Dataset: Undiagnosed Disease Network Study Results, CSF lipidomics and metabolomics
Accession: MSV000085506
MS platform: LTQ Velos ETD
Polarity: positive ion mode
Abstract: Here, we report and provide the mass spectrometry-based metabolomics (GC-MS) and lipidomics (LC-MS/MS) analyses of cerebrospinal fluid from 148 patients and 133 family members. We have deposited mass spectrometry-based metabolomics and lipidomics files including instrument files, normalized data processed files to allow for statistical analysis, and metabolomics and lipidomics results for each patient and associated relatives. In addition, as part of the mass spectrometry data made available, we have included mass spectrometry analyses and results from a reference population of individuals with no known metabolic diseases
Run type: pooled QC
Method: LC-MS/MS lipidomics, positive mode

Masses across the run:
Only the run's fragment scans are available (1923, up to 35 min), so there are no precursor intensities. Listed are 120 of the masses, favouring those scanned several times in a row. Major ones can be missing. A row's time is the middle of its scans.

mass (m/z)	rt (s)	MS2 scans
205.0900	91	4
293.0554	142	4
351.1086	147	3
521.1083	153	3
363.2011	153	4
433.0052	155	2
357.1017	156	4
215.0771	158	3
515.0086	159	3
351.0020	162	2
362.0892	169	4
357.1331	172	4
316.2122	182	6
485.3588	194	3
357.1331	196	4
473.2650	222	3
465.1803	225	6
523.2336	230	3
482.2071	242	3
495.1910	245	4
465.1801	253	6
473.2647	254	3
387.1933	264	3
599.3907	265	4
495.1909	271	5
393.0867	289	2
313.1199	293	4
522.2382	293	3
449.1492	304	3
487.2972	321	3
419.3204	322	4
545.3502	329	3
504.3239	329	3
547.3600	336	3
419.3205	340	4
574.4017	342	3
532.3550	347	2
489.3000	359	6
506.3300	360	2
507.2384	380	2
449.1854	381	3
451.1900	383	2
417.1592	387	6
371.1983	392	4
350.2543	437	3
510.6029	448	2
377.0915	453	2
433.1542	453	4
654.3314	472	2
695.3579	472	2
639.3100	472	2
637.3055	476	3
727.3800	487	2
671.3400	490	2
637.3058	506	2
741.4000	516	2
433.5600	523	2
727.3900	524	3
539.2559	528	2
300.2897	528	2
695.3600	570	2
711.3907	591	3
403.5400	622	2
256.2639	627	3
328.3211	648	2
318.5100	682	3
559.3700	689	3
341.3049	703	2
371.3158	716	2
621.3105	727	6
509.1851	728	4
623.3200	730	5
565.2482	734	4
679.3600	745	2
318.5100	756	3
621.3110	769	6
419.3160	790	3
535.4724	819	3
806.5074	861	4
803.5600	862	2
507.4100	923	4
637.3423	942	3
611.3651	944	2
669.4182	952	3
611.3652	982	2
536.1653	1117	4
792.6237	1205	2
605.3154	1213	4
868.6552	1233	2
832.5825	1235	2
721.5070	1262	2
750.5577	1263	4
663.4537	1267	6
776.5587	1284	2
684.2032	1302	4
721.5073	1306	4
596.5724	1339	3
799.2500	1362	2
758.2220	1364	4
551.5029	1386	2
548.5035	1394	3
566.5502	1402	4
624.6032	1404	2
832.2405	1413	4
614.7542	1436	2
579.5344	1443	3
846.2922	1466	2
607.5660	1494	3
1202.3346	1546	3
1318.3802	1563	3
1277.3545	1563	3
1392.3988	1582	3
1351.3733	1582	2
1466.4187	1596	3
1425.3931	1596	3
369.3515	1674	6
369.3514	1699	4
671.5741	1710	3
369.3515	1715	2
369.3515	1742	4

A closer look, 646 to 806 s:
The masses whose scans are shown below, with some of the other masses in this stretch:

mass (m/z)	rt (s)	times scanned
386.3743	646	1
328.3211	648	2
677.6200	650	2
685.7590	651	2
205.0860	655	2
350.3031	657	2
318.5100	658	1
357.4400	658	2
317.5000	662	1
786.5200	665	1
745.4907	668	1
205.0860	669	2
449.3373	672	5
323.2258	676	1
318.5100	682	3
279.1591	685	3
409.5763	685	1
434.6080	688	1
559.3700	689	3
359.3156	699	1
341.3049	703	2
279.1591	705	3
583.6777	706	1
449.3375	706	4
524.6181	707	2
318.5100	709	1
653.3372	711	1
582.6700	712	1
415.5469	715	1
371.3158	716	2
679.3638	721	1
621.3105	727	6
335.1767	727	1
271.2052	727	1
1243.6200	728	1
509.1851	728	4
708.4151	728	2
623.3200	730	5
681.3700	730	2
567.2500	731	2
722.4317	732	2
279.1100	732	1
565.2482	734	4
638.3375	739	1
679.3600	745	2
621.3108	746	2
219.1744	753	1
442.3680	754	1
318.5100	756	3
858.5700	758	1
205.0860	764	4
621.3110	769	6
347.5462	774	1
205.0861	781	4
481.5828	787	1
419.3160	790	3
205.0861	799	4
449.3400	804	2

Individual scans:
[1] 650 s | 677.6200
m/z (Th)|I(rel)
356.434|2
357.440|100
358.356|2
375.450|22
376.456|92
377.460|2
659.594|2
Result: Ion formula probably C40H82N2NaO4+. Another ion of the same compound would help confirm this.

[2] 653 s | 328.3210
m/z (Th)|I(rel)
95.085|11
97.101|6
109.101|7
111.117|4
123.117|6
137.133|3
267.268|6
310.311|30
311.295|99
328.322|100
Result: [M+H]+ of C20H41NO2; probably NAE 18:0, CCCCCCCCCCCCCCCCCC(=O)NCCO or a near isomer. Likely class: Organonitrogen compounds.
Peak formulas, by exact mass:
m/z 95.085 C7H11+
m/z 97.101 C7H13+
m/z 109.101 C8H13+
m/z 111.117 C8H15+
m/z 123.117 C9H15+
m/z 267.268 C18H35O+
m/z 310.311 C20H40NO+
m/z 311.295 C20H39O2+
m/z 328.322 C20H42NO2+ (precursor)

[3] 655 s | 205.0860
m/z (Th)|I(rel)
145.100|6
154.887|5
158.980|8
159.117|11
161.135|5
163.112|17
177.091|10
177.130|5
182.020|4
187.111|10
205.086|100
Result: Ion formula probably C12H13O3+. This scan alone may not settle the call.

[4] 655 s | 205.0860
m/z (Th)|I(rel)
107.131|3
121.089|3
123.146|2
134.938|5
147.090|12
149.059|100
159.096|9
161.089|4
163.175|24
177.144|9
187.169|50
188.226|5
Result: Ion formula probably C12H13O3+. This scan alone may not settle the call.
Peak formulas, by exact mass:
m/z 149.059 C9H9O2+

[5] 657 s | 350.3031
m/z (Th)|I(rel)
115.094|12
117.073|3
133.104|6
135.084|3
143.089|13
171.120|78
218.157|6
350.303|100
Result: Ion formula probably C20H41NNaO2+. Another ion of the same compound would help confirm this. Much of the strong signal is not assigned to this ion.

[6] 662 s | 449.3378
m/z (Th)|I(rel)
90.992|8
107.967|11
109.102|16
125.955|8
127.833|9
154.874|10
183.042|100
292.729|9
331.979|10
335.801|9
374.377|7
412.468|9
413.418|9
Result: Ion formula probably C26H45N2O4+. This scan alone may not settle the call.

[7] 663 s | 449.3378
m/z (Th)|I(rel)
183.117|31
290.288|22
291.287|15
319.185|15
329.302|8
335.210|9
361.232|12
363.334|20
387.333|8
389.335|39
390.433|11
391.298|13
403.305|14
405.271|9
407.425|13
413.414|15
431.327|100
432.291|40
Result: Ion formula probably C26H45N2O4+.

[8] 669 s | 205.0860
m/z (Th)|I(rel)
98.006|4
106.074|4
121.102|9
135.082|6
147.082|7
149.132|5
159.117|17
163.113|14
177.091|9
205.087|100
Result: Ion formula probably C12H13O3+.

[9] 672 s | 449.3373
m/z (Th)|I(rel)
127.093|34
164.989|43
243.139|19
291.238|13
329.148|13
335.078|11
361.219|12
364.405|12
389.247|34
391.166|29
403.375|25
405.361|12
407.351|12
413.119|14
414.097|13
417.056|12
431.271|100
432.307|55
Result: Ion formula probably C26H45N2O4+. This scan alone may not settle the call. Much of the strong signal is not assigned to this ion.

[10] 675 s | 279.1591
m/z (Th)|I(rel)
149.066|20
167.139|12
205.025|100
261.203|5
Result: Ion formula probably C16H23O4+. Much of the strong signal is not assigned to this ion.

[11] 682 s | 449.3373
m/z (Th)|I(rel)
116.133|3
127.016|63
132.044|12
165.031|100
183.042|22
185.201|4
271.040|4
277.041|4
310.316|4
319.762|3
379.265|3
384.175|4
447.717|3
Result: Ion formula probably C26H45N2O4+. This scan alone may not settle the call. Much of the strong signal is not assigned to this ion.

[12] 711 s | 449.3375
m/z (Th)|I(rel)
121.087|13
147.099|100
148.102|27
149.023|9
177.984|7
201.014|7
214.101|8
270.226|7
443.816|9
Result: Ion formula C26H45N2O4+; adduct and structure open. This scan alone may not settle the call. Much of the strong signal is not assigned to this ion.

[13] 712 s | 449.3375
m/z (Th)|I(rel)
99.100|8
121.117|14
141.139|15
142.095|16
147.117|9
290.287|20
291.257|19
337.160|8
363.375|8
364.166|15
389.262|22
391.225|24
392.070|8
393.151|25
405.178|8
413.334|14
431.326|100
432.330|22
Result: Ion formula C26H45N2O4+; adduct and structure open.

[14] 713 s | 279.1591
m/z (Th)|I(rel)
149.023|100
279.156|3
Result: C16H23O4+; most likely C16H22O4 as [M+H]+. No structure assigned.
Candidates for C16H22O4 [M+H]+, with the chance of each:
Dibutyl phthalate, CCCCOC(=O)c1ccccc1C(=O)OCCCC: 0.34
Diisobutyl phthalate, CC(C)COC(=O)c1ccccc1C(=O)OCC(C)C: 0.05
Octyl hydrogen phthalate, CCCCCCCCOC(=O)c1ccccc1C(=O)O: 0.05
none of these: 0.56
Peak formulas, by exact mass:
m/z 149.023 C8H5O3+

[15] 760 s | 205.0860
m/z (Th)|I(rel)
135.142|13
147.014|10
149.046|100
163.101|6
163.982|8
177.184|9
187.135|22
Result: Likely siloxane background ion.

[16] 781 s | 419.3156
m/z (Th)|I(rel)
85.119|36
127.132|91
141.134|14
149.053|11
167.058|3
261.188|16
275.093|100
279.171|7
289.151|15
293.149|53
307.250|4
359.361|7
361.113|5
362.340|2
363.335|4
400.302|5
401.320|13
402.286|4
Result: Ion formula C26H43O4+; adduct and structure open. This scan alone may not settle the call. Much of the strong signal is not assigned to this ion.

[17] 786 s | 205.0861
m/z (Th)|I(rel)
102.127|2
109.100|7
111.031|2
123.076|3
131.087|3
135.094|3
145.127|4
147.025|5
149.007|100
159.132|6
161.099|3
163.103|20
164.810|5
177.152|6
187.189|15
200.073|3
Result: Ion formula probably C12H13O3+. This scan alone may not settle the call. Much of the strong signal is not assigned to this ion.

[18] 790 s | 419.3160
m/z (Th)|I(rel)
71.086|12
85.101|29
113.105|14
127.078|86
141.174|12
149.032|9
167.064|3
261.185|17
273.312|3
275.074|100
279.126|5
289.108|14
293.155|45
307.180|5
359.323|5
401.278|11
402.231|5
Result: Ion formula probably C26H43O4+. Much of the strong signal is not assigned to this ion.

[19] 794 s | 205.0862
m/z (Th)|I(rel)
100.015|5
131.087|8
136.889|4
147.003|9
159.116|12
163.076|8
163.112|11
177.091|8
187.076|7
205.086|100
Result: Ion formula probably C12H13O3+. This scan alone may not settle the call.
Peak formulas, by exact mass:
m/z 131.087 C10H11+
m/z 163.076 C10H11O2+
m/z 177.091 C11H13O2+
m/z 187.076 C12H11O2+
m/z 205.086 C12H13O3+ (precursor)

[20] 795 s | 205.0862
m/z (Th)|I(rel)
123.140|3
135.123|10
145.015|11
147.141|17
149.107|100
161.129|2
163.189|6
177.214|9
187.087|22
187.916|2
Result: Ion formula C12H13O3+; adduct and structure open. This scan alone may not settle the call. Much of the strong signal is not assigned to this ion.

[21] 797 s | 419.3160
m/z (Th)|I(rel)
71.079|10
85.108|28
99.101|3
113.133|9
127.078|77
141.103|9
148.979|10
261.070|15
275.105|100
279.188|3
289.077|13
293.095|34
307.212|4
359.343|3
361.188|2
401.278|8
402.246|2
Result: Ion formula C26H43O4+; adduct and structure open. This scan alone may not settle the call. Much of the strong signal is not assigned to this ion.

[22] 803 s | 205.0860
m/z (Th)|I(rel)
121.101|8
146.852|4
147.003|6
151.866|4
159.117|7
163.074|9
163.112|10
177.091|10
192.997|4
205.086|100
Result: Ion formula probably C12H13O3+. This scan alone may not settle the call.

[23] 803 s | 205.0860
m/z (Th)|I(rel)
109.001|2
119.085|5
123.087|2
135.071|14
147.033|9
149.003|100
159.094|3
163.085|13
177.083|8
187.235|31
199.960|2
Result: Ion formula probably C12H13O3+. This scan alone may not settle the call. Much of the strong signal is not assigned to this ion.

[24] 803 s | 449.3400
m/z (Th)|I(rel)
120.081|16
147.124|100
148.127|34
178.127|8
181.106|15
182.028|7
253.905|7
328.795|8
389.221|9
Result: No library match. No confident formula. By mass alone: 147.124 C5H15N4O+, 120.081 C8H10N+. Often a marker: 120.081 (phenylalanine immonium); isomers are possible.

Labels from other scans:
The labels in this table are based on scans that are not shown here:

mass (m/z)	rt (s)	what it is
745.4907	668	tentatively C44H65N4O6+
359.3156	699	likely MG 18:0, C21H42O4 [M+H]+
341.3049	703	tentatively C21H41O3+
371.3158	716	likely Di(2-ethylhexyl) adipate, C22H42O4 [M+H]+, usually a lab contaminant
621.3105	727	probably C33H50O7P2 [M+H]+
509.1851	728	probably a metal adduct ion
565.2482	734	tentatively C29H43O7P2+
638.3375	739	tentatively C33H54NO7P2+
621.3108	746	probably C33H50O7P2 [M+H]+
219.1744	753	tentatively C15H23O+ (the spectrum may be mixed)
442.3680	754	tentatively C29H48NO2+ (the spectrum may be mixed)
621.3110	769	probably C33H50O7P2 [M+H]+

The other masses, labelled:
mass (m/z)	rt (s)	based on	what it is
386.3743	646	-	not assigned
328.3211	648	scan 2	likely NAE 18:0 or an isomer, C20H41NO2 [M+H]+
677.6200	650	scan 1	tentatively C40H82N2NaO4+
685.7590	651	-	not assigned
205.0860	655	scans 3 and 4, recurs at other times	tentatively C12H13O3+ (perhaps background, or a peak's tail)
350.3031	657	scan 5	tentatively C20H41NNaO2+ (the spectrum may be mixed)
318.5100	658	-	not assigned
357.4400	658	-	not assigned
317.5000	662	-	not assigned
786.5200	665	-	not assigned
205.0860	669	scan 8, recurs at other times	tentatively C12H13O3+ (perhaps background, or a peak's tail)
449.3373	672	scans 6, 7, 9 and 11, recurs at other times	tentatively C26H45N2O4+ (perhaps background, or a peak's tail)
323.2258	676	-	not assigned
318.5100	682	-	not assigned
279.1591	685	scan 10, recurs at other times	tentatively C16H23O4+ (the spectrum may be mixed) (perhaps background, or a peak's tail)
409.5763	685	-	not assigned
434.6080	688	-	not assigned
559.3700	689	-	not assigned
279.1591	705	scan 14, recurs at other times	probably C16H22O4 [M+H]+ (perhaps background, or a peak's tail)
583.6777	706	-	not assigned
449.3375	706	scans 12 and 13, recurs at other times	probably C26H45N2O4+ (the spectrum may be mixed) (perhaps background, or a peak's tail)
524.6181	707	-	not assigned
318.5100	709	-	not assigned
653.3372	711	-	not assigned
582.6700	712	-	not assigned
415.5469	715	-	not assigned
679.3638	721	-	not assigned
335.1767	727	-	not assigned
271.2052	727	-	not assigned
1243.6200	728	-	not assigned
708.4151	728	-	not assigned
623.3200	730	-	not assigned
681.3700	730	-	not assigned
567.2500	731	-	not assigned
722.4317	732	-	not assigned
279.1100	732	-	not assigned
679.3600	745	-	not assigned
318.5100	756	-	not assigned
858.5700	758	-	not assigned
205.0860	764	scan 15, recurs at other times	probably a siloxane background ion (perhaps background, or a peak's tail)
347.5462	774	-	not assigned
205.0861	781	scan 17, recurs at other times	tentatively C12H13O3+ (the spectrum may be mixed) (perhaps background, or a peak's tail)
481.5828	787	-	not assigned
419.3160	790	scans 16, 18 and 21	probably C26H43O4+ (the spectrum may be mixed)
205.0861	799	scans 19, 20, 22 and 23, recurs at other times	tentatively C12H13O3+ (perhaps background, or a peak's tail)
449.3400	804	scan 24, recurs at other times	not assigned (perhaps background, or a peak's tail)